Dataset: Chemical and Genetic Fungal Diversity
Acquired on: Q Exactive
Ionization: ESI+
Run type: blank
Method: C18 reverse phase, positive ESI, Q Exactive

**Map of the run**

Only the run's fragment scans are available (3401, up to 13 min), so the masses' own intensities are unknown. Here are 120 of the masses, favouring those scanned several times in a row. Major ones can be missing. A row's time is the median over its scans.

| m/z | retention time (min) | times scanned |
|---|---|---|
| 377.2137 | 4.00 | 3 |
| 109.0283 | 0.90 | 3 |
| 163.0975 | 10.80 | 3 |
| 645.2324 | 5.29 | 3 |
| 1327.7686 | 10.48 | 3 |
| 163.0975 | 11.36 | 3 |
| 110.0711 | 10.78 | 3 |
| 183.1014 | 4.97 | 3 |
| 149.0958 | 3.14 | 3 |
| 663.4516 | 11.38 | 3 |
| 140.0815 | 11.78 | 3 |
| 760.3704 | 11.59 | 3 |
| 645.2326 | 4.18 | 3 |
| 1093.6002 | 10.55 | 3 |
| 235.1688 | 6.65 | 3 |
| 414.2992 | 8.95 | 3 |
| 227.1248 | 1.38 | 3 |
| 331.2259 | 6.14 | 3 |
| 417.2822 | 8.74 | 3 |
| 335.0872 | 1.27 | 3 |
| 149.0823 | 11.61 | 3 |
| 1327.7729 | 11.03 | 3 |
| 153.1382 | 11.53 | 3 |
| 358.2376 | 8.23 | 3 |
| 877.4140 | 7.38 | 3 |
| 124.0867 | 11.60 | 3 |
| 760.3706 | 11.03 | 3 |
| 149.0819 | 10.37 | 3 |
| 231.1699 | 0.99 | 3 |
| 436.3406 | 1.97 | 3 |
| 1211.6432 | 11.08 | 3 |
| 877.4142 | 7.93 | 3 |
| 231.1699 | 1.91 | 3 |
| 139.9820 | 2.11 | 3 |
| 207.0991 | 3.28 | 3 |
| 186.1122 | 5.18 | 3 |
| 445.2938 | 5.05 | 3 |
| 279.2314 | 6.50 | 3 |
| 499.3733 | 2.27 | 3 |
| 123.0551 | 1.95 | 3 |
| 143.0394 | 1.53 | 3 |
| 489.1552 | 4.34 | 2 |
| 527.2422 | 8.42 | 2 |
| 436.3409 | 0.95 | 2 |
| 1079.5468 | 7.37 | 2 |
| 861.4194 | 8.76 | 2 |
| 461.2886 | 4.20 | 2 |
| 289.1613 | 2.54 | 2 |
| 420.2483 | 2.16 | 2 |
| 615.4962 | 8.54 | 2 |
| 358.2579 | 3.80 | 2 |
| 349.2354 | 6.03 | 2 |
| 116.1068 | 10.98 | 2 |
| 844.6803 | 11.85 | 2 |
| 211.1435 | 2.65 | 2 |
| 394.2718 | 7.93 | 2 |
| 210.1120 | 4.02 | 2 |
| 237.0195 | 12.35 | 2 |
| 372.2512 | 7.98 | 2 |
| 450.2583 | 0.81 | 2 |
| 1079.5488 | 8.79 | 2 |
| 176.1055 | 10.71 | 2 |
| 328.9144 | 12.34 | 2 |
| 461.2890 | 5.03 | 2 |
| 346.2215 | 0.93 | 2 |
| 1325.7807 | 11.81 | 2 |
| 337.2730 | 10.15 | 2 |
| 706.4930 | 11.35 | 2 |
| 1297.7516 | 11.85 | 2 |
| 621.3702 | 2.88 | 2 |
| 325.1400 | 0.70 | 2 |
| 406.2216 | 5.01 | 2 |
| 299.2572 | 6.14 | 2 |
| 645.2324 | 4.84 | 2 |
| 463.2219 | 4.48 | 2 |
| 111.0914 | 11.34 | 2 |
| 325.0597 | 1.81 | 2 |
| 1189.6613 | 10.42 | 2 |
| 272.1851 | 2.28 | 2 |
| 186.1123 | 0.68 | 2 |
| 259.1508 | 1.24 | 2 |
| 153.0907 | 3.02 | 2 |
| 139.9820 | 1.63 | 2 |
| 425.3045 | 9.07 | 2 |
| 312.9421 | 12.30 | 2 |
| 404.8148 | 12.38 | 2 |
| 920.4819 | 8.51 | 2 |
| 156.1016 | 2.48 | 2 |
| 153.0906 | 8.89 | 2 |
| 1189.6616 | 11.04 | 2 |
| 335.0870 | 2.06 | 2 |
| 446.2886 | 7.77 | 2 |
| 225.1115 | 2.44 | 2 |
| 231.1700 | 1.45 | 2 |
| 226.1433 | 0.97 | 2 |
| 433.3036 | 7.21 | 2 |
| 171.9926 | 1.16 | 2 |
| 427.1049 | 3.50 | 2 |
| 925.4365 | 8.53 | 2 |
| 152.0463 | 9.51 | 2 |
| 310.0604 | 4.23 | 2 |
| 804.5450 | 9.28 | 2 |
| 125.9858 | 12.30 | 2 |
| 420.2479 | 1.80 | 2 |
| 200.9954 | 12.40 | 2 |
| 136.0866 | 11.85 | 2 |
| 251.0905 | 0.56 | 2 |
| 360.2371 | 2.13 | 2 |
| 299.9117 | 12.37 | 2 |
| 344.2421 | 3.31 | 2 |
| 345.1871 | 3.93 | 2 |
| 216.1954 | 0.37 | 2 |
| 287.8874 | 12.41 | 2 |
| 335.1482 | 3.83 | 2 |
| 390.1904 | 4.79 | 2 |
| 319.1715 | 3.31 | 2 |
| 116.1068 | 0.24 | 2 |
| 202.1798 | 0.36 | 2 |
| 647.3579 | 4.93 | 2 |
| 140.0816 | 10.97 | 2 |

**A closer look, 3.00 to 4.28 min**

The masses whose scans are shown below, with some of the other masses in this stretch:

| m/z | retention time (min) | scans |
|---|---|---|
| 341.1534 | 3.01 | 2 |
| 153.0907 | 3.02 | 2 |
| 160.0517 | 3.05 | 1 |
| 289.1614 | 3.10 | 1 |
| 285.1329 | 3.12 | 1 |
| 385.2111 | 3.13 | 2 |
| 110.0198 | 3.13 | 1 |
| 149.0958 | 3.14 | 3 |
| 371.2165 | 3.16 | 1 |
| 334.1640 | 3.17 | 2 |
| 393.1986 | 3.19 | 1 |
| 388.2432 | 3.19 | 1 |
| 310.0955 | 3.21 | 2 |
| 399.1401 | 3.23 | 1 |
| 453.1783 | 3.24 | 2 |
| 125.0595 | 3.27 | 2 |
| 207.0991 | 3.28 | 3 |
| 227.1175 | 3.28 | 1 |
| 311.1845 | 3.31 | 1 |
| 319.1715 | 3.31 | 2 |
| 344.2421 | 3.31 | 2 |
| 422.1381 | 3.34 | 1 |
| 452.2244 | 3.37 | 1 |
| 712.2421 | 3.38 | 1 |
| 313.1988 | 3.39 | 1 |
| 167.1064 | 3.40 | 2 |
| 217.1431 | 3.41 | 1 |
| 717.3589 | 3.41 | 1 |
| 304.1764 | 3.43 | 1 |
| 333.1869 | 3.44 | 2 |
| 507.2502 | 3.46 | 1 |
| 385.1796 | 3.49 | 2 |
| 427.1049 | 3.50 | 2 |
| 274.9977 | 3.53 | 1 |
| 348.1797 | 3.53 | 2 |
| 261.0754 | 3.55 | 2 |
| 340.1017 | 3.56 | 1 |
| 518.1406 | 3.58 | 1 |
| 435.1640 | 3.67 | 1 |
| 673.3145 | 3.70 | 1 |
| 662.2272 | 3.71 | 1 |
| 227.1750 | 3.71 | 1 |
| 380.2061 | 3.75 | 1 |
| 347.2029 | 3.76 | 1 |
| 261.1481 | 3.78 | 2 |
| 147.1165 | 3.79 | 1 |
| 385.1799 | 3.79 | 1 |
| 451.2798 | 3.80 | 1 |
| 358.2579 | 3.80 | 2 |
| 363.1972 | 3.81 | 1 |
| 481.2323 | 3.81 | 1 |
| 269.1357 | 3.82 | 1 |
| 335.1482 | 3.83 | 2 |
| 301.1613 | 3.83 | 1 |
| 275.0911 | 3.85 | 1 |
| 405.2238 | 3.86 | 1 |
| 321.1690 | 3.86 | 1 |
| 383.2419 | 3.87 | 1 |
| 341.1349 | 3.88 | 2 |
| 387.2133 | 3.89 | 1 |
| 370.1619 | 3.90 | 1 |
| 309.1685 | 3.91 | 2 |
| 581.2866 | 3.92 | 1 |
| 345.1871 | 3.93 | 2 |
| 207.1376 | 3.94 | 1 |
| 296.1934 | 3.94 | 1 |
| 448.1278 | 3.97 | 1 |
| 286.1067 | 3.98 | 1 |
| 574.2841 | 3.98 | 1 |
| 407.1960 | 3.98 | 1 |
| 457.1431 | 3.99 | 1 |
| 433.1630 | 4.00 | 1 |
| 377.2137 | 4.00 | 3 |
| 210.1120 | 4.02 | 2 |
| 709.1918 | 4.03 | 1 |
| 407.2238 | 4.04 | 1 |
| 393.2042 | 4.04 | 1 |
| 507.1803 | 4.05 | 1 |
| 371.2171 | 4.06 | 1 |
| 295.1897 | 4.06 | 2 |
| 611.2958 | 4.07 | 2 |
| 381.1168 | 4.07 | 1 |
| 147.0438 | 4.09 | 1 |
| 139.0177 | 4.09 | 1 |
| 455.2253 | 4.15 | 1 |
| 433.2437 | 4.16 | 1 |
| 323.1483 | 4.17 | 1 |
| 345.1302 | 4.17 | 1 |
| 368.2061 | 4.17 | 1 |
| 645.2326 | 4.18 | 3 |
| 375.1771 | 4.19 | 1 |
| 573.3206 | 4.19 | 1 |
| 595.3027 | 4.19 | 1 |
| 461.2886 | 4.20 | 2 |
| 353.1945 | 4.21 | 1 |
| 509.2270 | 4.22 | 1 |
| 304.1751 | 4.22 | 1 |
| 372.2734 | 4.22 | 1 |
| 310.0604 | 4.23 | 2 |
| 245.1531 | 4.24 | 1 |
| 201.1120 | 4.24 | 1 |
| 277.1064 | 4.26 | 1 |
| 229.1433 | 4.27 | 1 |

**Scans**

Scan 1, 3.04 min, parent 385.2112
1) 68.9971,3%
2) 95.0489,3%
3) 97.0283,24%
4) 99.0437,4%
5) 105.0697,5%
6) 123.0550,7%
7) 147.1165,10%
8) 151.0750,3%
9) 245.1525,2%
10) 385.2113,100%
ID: Tentative composition C22H29N2O4+.
Assigned peaks:
  385.2113: precursor
  245.1525: C16H21O2+ (C6H8N2O2 lost)
  151.0750: C9H11O2+
  147.1165: C11H15+
  123.0550: C6H7N2O+
  105.0697: C8H9+
  99.0437: C5H7O2+
  97.0283: C5H5O2+
  95.0489: C6H7O+
  68.9971: C3HO2+

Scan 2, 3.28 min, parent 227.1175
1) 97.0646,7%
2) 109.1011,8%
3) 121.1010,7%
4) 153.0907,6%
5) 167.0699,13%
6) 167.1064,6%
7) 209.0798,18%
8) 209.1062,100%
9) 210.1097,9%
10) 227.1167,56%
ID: The ion is C14H15N2O+.
Assigned peaks:
  227.1167: precursor
  209.1062: C14H13N2+ (H2O lost)
  97.0646: C6H9O+ (C8H6N2 lost)

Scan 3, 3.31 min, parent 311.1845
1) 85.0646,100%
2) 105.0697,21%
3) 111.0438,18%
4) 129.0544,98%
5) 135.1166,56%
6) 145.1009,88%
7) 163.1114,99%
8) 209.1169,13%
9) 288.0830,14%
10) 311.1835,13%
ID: Tentative composition C17H27O5+.
Assigned peaks:
  311.1835: precursor
  209.1169: C12H17O3+ (C5H10O2 lost)
  163.1114: C11H15O+ (C6H12O4 lost)
  145.1009: C11H13+ (C6H14O5 lost)
  135.1166: C10H15+ (C7H12O5 lost)
  129.0544: C6H9O3+ (C11H18O2 lost)
  111.0438: C6H7O2+
  105.0697: C8H9+
  85.0646: C5H9O+

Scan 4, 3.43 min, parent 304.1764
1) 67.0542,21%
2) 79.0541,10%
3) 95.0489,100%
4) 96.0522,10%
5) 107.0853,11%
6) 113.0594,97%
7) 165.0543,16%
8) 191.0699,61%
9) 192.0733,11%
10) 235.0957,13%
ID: Fragments with one fitting formula: 113.0594 C6H9O2+, 107.0853 C8H11+, 95.0489 C6H7O+, 79.0541 C6H7+, 67.0542 C5H7+.

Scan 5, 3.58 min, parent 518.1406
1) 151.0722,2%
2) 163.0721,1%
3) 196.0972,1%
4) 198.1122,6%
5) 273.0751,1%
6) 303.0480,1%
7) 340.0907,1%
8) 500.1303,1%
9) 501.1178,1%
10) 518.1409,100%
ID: Tentative composition C26H25NNaO9+. This ion alone may not settle the call.
Assigned peaks:
  518.1409: precursor
  500.1303: C26H23NNaO8+ (H2O lost)
  340.0907: C17H17NaO6+•
  303.0480: C13H12NaO7+
  273.0751: C15H13O5+
  198.1122: C10H16NO3+
  196.0972: C10H14NO3+
  163.0721: C8H12NaO2+
  151.0722: C7H12NaO2+

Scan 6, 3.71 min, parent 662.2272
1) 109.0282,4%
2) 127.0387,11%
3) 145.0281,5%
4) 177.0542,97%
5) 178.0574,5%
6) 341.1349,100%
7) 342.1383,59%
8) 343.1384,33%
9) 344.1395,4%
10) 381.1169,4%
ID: The ion is C28H40NO17+. Likely class: Carboxylic acids and derivatives.
Assigned peaks:
  381.1169: C18H21O9+
  342.1383: C12H24NO10+
  177.0542: C10H9O3+
  145.0281: C9H5O2+
  127.0387: C6H7O3+

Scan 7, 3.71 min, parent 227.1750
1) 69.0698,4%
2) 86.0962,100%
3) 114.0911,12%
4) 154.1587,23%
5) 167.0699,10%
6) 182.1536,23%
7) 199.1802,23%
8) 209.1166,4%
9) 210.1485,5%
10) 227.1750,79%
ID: The ion is C12H23N2O2+. Likely class: Carboxylic acids and derivatives.
Assigned peaks:
  227.1750: precursor
  210.1485: C12H20NO2+ (NH3 lost)
  199.1802: C11H23N2O+ (CO lost)
  182.1536: C11H20NO+ (CH3NO lost)
  154.1587: C10H20N+ (C2H3NO2 lost)
  114.0911: C6H12NO+ (C6H11NO lost)
  86.0962: C5H12N+ (C7H11NO2 lost)
  69.0698: C5H9+ (C7H14N2O2 lost)

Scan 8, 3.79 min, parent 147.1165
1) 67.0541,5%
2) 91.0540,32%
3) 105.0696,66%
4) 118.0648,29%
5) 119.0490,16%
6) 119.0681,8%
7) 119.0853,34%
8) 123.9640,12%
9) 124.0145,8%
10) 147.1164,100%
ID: The ion is C11H15+.
Assigned peaks:
  147.1164: precursor
  119.0853: C9H11+ (C2H4 lost)
  105.0696: C8H9+ (C3H6 lost)
  91.0540: C7H7+ (C4H8 lost)
  67.0541: C5H7+ (C6H8 lost)

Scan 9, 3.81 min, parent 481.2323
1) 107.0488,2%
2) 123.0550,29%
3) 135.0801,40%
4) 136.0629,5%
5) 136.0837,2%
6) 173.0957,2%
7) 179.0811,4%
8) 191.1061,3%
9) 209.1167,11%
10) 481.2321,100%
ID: The ion is C27H33N2O6+. Likely class: Benzene and substituted derivatives.
Assigned peaks:
  481.2321: precursor
  209.1167: C12H17O3+
  191.1061: C12H15O2+
  179.0811: C9H11N2O2+
  173.0957: C12H13O+
  136.0629: C7H8N2O+•
  135.0801: C9H11O+
  123.0550: C6H7N2O+
  107.0488: C7H7O+

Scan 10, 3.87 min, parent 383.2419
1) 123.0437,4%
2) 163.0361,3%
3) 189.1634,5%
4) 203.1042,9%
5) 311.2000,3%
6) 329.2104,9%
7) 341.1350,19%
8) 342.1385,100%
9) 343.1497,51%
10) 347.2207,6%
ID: Ion C21H35O6+, likely [M+H]+ of C21H34O6; structure open. Some main peaks are unassigned, so the spectrum may be mixed.

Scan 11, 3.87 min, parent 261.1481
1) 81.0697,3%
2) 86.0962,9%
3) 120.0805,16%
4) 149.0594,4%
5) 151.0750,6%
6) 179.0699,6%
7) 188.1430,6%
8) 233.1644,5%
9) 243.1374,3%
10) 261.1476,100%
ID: Losses from the precursor: H2O to 243.1374. Fragments with one fitting formula: 86.0962 C5H12N+, 81.0697 C6H9+.

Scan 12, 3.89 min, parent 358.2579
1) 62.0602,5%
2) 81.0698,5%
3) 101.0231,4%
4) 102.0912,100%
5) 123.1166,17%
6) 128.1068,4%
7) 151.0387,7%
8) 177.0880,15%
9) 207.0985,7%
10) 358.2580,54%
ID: Tentative composition C19H36NO5+.
Assigned peaks:
  358.2580: precursor
  151.0387: C8H7O3+
  128.1068: C7H14NO+
  123.1166: C9H15+
  102.0912: C5H12NO+
  101.0231: C4H5O3+
  81.0698: C6H9+
  62.0602: C2H8NO+
Chance of each structure for C19H35NO5 [M+H]+:
  CCCCOC(=O)CCC(=O)OC1CC(C)(C)N(CCO)C(C)(C)C1 (in silico) 0.12
  other 0.88

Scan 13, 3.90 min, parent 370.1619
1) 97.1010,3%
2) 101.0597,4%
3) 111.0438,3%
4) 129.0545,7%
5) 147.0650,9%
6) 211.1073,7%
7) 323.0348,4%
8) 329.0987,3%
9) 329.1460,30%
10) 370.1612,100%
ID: Tentative composition C19H25NNaO5+. A better scan would help confirm this.

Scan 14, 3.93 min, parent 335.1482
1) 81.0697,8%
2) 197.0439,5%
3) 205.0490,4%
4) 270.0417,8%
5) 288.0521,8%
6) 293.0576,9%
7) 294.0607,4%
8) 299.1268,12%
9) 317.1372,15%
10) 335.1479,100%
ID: Ion C18H23O6+, likely [M+H]+ of C18H22O6; structure open.
Assigned peaks:
  335.1479: precursor
  317.1372: C18H21O5+ (H2O lost)
  299.1268: C18H19O4+ (2 H2O lost)
  205.0490: C11H9O4+ (C7H14O2 lost)
  197.0439: C9H9O5+ (C9H14O lost)
  81.0697: C6H9+

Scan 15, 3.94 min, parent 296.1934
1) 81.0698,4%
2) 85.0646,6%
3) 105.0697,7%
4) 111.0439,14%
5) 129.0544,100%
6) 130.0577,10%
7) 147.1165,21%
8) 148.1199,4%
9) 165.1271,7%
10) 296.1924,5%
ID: Fragments with one fitting formula: 129.0544 C6H9O3+, 85.0646 C5H9O+.

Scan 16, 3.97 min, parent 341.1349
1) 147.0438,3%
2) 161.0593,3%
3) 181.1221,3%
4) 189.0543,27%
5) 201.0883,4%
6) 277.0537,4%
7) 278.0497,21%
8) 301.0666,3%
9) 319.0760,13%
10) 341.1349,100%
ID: The ion is C18H22NaO5+. This ion alone may not settle the call.

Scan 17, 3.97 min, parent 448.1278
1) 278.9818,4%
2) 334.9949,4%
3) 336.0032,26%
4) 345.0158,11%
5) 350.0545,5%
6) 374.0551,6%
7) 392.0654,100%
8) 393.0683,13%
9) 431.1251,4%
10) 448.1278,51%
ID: Likely metal adduct ion.

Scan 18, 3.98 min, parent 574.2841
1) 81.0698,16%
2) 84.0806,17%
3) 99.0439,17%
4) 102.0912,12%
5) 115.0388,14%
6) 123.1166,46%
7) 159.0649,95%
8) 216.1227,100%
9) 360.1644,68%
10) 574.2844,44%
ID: Tentative composition C27H44NO12+.
Assigned peaks:
  574.2844: precursor
  360.1644: C16H26NO8+
  216.1227: C10H18NO4+
  159.0649: C7H11O4+
  123.1166: C9H15+
  115.0388: C5H7O3+
  102.0912: C5H12NO+
  99.0439: C5H7O2+
  84.0806: C5H10N+
  81.0698: C6H9+

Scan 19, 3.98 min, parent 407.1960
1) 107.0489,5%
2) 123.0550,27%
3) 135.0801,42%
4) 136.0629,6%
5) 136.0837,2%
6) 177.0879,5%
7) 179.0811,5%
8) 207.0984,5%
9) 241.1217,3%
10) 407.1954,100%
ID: Tentative composition C24H27N2O4+.
Assigned peaks:
  407.1954: precursor
  241.1217: C16H17O2+ (C8H10N2O2 lost)
  179.0811: C9H11N2O2+
  136.0629: C7H8N2O+•
  135.0801: C9H11O+
  123.0550: C6H7N2O+
  107.0489: C7H7O+
Chance of each structure for C24H27N2O4 [M]+:
  CC(C)(c1ccc(O)cc1)c1ccc(OCC(O)C[n+]2cccc(C(N)=O)c2)cc1 (in silico) 0.15
  other 0.85

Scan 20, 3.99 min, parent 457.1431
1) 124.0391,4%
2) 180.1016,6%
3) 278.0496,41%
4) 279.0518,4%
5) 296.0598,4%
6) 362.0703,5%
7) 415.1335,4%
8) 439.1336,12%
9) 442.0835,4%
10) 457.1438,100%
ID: Tentative formulas, best first: C19H25N2O11+, score 0.59. Top candidate: [M+H]+ of C19H24N2O11. If C19H25N2O11+: peaks explained: 439.1336 C19H23N2O10+, 415.1335 C17H23N2O10+, 362.0703 C13H16NO11+, 296.0598 C9H14NO10+, 278.0496 C9H12NO9+, 180.1016 C10H14NO2+, 124.0391 C6H6NO2+. Losses from the precursor: H2O to 439.1336.

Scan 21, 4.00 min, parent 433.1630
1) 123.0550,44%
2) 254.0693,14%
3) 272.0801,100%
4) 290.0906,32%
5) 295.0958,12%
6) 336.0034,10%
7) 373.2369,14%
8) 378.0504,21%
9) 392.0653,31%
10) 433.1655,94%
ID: Tentative formulas, best first: C18H29N2O8S+, score 0.24. Fragments with one fitting formula: 123.0550 C6H7N2O+.

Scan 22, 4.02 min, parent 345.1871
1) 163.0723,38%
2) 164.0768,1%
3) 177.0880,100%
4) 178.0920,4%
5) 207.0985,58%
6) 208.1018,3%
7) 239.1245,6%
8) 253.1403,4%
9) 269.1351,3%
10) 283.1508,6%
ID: Tentative composition C13H25N6O5+. This ion alone may not settle the call.
Assigned peaks:
  283.1508: C11H19N6O3+ (C2H6O2 lost)
  253.1403: C10H17N6O2+ (C3H8O3 lost)
  239.1245: C9H15N6O2+ (C4H10O3 lost)
  177.0880: C7H9N6+
  163.0723: C6H7N6+

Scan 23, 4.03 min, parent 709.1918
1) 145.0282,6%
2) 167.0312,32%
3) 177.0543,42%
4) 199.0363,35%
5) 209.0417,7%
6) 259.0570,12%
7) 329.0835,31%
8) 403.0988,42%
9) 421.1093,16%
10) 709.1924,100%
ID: Ion C30H38NaO18+, likely [M+Na]+ of C30H38O18; structure open. Likely class: Carboxylic acids and derivatives.
Assigned peaks:
  709.1924: precursor
  421.1093: C18H22NaO10+
  403.0988: C18H20NaO9+
  329.0835: C12H18NaO9+
  259.0570: C12H12NaO5+
  209.0417: C8H10NaO5+
  199.0363: C10H8NaO3+
  177.0543: C10H9O3+
  167.0312: C6H8NaO4+
  145.0282: C9H5O2+
Chance of each structure for C30H38O18 [M+Na]+:
  COc1cc(C=CC(=O)OCC2OC(COC(C)=O)(OC3OC(COC(C)=O)C(OC(C)=O)C(OC(C)=O)C3O)C(O)C2O)ccc1O (in silico) 0.15
  COc1cc(C=CC(=O)OC2C(O)C(CO)OC2(COC(C)=O)OC2OC(COC(C)=O)C(O)C(OC(C)=O)C2OC(C)=O)ccc1O 0.05
  COc1cc(C=CC(=O)OCC2OC(COC(C)=O)(OC3OC(COC(C)=O)C(OC(C)=O)C(O)C3OC(C)=O)C(O)C2O)ccc1O 0.05
  other 0.75

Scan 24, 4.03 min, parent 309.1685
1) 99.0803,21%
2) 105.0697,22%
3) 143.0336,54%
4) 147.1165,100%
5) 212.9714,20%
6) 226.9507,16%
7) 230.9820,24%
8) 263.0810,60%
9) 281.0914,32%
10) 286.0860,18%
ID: The ion is C17H25O5+. A better scan would help confirm this.
Assigned peaks:
  147.1165: C11H15+ (C6H10O5 lost)
  143.0336: C6H7O4+ (C11H18O lost)
  105.0697: C8H9+
  99.0803: C6H11O+

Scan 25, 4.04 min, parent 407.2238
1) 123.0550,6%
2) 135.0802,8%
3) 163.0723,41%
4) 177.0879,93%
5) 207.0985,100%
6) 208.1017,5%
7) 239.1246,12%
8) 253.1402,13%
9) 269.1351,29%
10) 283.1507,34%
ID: Ion C15H31N6O7+, likely [M+H]+ of C15H30N6O7; structure open.
Assigned peaks:
  207.0985: C8H11N6O+
  177.0879: C7H9N6+
  163.0723: C6H7N6+
  135.0802: C9H11O+
  123.0550: C6H7N2O+
Chance of each structure for C15H30N6O7 [M+H]+:
  COCOCN(COC)c1nc(N(CO)COC)nc(N(COC)COC)n1 0.49
  other 0.51

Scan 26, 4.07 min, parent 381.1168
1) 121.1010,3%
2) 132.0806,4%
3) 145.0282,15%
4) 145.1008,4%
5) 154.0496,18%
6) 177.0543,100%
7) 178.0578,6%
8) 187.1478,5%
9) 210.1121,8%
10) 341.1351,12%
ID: Tentative composition C18H21O9+.
Assigned peaks:
  187.1478: C14H19+ (C4H2O9 lost)
  177.0543: C10H9O3+
  145.1008: C11H13+
  145.0282: C9H5O2+

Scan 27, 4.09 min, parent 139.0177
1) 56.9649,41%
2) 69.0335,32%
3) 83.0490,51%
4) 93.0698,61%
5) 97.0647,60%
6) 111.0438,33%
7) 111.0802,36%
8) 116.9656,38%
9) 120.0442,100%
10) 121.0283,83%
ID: Probably not a sample metabolite as such: calcium adduct ion, CaC4H7N2O+. A better scan would help confirm this.

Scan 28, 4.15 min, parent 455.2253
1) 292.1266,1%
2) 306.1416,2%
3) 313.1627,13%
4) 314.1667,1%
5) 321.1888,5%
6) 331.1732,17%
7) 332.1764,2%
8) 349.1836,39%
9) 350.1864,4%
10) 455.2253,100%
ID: [M+Na]+ of C22H32N4O5; a weak lead is CC(C)CC1NC(=O)C(C)N(C)C(=O)CNC(=O)C(C(O)c2ccccc2)N(C)C1=O or something close to it.
Assigned peaks:
  455.2253: precursor
  349.1836: C15H26N4NaO4+ (C7H6O lost)
  331.1732: C15H24N4NaO3+ (C7H8O2 lost)
  321.1888: C14H26N4NaO3+ (C8H6O2 lost)
  313.1627: C15H22N4NaO2+ (C7H10O3 lost)
  306.1416: C13H21N3NaO4+ (C9H11NO lost)

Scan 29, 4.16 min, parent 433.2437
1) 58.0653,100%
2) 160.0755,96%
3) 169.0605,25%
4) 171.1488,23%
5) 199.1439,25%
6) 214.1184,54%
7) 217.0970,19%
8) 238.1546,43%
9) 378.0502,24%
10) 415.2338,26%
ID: Appears at about the same time as scan 28, and together they fit one molecule, C22H32N4O5, as [M+Na]+ there and [M+H]+ here. [M+H]+ of C22H32N4O5; a weak lead is CC(C)CC1NC(=O)C(C)N(C)C(=O)CNC(=O)C(C(O)c2ccccc2)N(C)C1=O or something close to it.
Assigned peaks:
  415.2338: C22H31N4O4+ (H2O lost)
  238.1546: C12H20N3O2+ (C10H13NO3 lost)
  217.0970: C12H13N2O2+
  214.1184: C9H16N3O3+
  199.1439: C10H19N2O2+
  171.1488: C9H19N2O+
  169.0605: C7H9N2O3+
  160.0755: C10H10NO+
  58.0653: C3H8N+

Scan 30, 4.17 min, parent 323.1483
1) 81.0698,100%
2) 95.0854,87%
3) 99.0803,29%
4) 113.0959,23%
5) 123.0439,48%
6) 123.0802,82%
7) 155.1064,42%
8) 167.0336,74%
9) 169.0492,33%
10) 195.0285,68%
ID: The ion is C17H23O6+.
Assigned peaks:
  195.0285: C9H7O5+ (C8H16O lost)
  169.0492: C8H9O4+ (C9H14O2 lost)
  167.0336: C8H7O4+ (C9H16O2 lost)
  155.1064: C9H15O2+ (C8H8O4 lost)
  123.0802: C8H11O+
  123.0439: C7H7O2+
  113.0959: C7H13O+
  99.0803: C6H11O+
  95.0854: C7H11+
  81.0698: C6H9+

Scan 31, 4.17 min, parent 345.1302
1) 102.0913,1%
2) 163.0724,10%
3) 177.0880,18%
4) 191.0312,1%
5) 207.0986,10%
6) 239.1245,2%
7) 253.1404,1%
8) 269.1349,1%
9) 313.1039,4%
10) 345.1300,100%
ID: Ion C17H22NaO6+, likely [M+Na]+ of C17H22O6; structure open.
Assigned peaks:
  345.1300: precursor
  313.1039: C16H18NaO5+ (CH4O lost)
  207.0986: C10H16NaO3+ (C7H6O3 lost)
  191.0312: C8H8NaO4+ (C9H14O2 lost)
  177.0880: C9H14NaO2+ (C8H8O4 lost)
  163.0724: C8H12NaO2+ (C9H10O4 lost)

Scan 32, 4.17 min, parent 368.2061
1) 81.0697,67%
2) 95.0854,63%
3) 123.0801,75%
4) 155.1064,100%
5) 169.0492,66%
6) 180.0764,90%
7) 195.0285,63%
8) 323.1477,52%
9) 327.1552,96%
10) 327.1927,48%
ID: Ion C19H30NO6+, likely [M+NH4]+ of C19H26O6; structure open. A better scan would help confirm this.
Assigned peaks:
  323.1477: C17H23O6+ (C2H7N lost)
  195.0285: C9H7O5+ (C10H23NO lost)
  169.0492: C8H9O4+ (C11H21NO2 lost)
  155.1064: C9H15O2+
  123.0801: C8H11O+
  95.0854: C7H11+
  81.0697: C6H9+

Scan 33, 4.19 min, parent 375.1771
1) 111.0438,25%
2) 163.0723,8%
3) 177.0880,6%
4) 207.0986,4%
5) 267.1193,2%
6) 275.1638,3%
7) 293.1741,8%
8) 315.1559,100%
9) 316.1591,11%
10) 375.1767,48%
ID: Ion C19H28NaO6+, likely [M+Na]+ of C19H28O6; structure open.
Assigned peaks:
  375.1767: precursor
  315.1559: C17H24NaO4+ (C2H4O2 lost)
  293.1741: C17H25O4+ (C2H3NaO2 lost)
  177.0880: C9H14NaO2+ (C10H14O4 lost)
  163.0723: C8H12NaO2+
  111.0438: C6H7O2+
Chance of each structure for C19H28O6 [M+Na]+:
  CC(=O)OCC12OC3C=C(C)C(O)CC3(C)C1(C)CCC2OC(C)=O 0.08
  C=CC(C)C(=O)C=C(CCC(=C)COC(C)=O)C(C)(O)COC(C)=O 0.03
  other 0.89

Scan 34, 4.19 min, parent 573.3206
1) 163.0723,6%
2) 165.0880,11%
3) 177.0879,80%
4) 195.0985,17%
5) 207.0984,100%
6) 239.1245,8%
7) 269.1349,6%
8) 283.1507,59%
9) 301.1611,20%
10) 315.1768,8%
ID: Tentative composition C36H45O6+. This ion alone may not settle the call. Some main peaks are unassigned, so the spectrum may be mixed.

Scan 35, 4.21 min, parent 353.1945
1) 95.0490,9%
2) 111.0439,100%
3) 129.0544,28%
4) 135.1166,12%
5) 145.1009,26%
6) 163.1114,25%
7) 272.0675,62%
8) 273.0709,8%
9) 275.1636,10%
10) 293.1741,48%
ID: Comes out with scan 33, and the two masses fit one molecule, C19H28O6, as [M+Na]+ there and [M+H]+ here. That would make the ion C19H29O6+.
Assigned peaks:
  293.1741: C17H25O4+ (C2H4O2 lost)
  275.1636: C17H23O3+ (C2H6O3 lost)
  163.1114: C11H15O+ (C8H14O5 lost)
  145.1009: C11H13+
  135.1166: C10H15+
  129.0544: C6H9O3+
  111.0439: C6H7O2+
  95.0490: C6H7O+

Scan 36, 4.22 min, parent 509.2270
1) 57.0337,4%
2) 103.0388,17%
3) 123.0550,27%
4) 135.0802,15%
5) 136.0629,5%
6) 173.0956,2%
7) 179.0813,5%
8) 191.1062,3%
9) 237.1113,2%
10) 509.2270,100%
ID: Tentative composition C28H33N2O7+.
Assigned peaks:
  509.2270: precursor
  237.1113: C13H17O4+
  191.1062: C12H15O2+
  179.0813: C9H11N2O2+
  173.0956: C12H13O+
  136.0629: C7H8N2O+•
  135.0802: C9H11O+
  123.0550: C6H7N2O+
  103.0388: C4H7O3+
  57.0337: C3H5O+
Chance of each structure for C28H33N2O7 [M]+:
  CC(C)(c1ccc(OCC(O)COC=O)cc1)c1ccc(OCC(O)C[n+]2cccc(C(N)=O)c2)cc1 (in silico) 0.18
  other 0.82

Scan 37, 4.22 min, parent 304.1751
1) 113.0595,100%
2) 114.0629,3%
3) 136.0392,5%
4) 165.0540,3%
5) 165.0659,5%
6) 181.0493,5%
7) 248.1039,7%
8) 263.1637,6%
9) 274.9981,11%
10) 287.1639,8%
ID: Tentative composition C14H26NO6+. A better scan would help confirm this.
Assigned peaks:
  136.0392: C7H6NO2+
  113.0595: C6H9O2+ (C8H17NO4 lost)

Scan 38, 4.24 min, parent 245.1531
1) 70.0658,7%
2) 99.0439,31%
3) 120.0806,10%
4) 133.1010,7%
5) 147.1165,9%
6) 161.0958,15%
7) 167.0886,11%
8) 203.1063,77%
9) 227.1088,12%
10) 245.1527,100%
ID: Tentative formulas, best first: C16H21O2+, score 0.81. If C16H21O2+: fragments: 203.1063 C13H15O2+, 161.0958 C11H13O+, 147.1165 C11H15+, 133.1010 C10H13+, 99.0439 C5H7O2+. Losses from the precursor: C3H6 to 203.1063.

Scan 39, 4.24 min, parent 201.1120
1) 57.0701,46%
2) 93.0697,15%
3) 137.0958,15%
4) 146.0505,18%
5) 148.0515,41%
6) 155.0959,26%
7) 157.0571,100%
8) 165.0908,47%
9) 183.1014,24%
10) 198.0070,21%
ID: Ion C10H17O4+, likely [M+H]+ of C10H16O4; structure open.

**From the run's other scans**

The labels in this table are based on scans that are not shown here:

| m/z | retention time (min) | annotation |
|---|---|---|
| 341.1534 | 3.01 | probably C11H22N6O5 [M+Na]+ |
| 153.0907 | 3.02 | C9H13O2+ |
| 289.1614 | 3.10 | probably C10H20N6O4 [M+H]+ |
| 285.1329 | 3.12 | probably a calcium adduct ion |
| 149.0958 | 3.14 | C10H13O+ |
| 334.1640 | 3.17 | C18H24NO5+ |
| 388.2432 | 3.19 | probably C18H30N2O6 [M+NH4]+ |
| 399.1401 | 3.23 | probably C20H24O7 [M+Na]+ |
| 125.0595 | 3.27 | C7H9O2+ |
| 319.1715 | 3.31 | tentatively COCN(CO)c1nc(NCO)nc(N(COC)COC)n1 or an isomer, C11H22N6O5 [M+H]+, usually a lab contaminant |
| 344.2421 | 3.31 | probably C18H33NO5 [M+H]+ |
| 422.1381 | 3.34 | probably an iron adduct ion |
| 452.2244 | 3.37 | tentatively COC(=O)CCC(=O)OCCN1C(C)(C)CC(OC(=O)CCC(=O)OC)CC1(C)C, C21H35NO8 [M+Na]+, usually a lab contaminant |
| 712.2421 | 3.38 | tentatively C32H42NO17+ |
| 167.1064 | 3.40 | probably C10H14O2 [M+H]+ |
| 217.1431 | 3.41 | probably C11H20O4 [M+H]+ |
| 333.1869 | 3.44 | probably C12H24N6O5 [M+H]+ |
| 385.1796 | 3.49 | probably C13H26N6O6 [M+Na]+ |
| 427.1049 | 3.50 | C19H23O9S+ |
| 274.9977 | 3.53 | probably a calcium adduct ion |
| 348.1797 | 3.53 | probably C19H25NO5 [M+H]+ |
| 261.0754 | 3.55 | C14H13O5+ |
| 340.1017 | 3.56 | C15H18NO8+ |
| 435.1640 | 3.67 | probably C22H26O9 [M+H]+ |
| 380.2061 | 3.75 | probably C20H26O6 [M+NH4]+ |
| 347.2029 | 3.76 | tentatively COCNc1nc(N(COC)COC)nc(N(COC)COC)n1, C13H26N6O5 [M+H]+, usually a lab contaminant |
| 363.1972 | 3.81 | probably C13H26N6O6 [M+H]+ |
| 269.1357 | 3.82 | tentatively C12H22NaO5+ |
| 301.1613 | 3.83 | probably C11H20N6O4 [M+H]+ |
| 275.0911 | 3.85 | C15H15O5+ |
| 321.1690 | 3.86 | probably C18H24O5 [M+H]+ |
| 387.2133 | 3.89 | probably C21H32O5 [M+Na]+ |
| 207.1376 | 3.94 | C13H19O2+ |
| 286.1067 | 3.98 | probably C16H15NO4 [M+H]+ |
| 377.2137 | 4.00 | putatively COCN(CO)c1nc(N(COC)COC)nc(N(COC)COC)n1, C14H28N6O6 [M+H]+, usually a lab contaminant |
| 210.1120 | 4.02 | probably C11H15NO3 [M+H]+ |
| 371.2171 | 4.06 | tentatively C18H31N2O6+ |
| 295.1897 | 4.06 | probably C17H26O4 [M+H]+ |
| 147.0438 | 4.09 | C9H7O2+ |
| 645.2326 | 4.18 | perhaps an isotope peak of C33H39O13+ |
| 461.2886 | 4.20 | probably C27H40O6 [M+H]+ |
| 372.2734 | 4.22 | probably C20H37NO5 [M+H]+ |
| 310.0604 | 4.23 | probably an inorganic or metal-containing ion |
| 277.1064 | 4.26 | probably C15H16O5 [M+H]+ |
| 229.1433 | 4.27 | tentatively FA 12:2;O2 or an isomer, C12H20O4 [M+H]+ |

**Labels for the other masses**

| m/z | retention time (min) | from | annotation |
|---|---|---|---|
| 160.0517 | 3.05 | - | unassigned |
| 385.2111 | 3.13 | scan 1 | tentatively C22H29N2O4+ |
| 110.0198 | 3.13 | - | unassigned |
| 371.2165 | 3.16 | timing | probably [M+H]+ of the molecule that gives 388.2432 (C18H30N2O6) |
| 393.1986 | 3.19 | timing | probably [M+Na]+ of the molecule that gives 388.2432 (C18H30N2O6) |
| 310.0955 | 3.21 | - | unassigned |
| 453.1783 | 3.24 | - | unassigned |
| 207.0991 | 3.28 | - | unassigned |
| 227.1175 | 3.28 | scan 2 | C14H15N2O+ |
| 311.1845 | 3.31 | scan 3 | tentatively C17H27O5+ |
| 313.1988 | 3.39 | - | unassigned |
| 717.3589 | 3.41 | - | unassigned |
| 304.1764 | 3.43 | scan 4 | unassigned |
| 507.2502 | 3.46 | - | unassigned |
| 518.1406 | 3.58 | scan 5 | tentatively C26H25NNaO9+ |
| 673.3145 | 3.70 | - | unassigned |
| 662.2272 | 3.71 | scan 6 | C28H40NO17+ |
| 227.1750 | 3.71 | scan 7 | C12H23N2O2+ |
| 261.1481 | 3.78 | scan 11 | unassigned |
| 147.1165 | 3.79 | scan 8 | C11H15+ |
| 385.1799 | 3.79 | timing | probably [M+Na]+ of the molecule that gives 363.1972 (C13H26N6O6) |
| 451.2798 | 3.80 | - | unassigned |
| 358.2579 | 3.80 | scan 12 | tentatively C19H36NO5+ |
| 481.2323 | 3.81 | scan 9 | C27H33N2O6+ |
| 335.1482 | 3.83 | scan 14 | probably C18H22O6 [M+H]+ |
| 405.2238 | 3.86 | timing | probably [M+Na]+ of the molecule that gives 383.2419 (C21H34O6) |
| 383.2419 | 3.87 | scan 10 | probably C21H34O6 [M+H]+ (the spectrum may be mixed) |
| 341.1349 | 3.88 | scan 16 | probably C18H22NaO5+ |
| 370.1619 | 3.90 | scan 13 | tentatively C19H25NNaO5+ |
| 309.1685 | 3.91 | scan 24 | probably C17H25O5+ |
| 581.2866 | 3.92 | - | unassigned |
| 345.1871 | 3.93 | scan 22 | tentatively C13H25N6O5+ |
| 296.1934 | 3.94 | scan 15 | unassigned |
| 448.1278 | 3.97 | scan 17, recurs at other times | probably a metal adduct ion (perhaps background, or a peak's tail) |
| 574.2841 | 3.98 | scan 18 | tentatively C27H44NO12+ |
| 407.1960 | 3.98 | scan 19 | tentatively C24H27N2O4+ |
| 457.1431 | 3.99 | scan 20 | unassigned |
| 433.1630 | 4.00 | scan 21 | unassigned |
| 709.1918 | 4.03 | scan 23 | probably C30H38O18 [M+Na]+ |
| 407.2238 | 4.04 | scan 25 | probably C15H30N6O7 [M+H]+ |
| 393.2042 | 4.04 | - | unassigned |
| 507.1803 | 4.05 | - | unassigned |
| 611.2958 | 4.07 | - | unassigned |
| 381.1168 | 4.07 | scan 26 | tentatively C18H21O9+ |
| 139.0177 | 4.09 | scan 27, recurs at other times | probably a calcium adduct ion (perhaps background, or a peak's tail) |
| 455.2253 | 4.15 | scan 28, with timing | probably [M+Na]+ of the molecule that gives 433.2437 (C22H32N4O5) |
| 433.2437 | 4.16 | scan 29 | tentatively CC(C)CC1NC(=O)C(C)N(C)C(=O)CNC(=O)C(C(O)c2ccccc2)N(C)C1=O or an isomer, C22H32N4O5 [M+H]+ |
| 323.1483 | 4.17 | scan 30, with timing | probably [M+H]+ of the molecule that gives 345.1302 (C17H22O6) |
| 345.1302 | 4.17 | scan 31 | probably C17H22O6 [M+Na]+ |
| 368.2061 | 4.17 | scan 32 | probably C19H26O6 [M+NH4]+ |
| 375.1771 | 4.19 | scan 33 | probably C19H28O6 [M+Na]+ |
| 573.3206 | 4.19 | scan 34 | tentatively C36H45O6+ (the spectrum may be mixed) |
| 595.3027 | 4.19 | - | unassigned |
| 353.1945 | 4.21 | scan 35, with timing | probably [M+H]+ of the molecule that gives 375.1771 (C19H28O6) |
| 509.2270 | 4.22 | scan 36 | tentatively C28H33N2O7+ |
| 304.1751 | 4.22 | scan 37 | tentatively C14H26NO6+ |
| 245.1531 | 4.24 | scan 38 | unassigned |
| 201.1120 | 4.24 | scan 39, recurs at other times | probably C10H16O4 [M+H]+ (perhaps background, or a peak's tail) |

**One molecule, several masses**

- At 3.19 min, 3 masses probably come from one molecule, C18H30N2O6: 388.2432 [M+NH4]+, 371.2165 [M+H]+ and 393.1986 [M+Na]+.
- At 3.81 min, 2 masses probably come from one molecule, C13H26N6O6: 363.1972 [M+H]+ and 385.1799 [M+Na]+.
- At 3.87 min, 2 masses probably come from one molecule, C21H34O6: 383.2419 [M+H]+ and 405.2238 [M+Na]+.
- At 4.16 min, 2 masses probably come from one molecule, tentatively CC(C)CC1NC(=O)C(C)N(C)C(=O)CNC(=O)C(C(O)c2ccccc2)N(C)C1=O or an isomer (C22H32N4O5): 433.2437 [M+H]+ and 455.2253 [M+Na]+.
- At 4.17 min, 2 masses probably come from one molecule, C17H22O6: 345.1302 [M+Na]+ and 323.1483 [M+H]+.
- At 4.19 min, 2 masses probably come from one molecule, C19H28O6: 375.1771 [M+Na]+ and 353.1945 [M+H]+.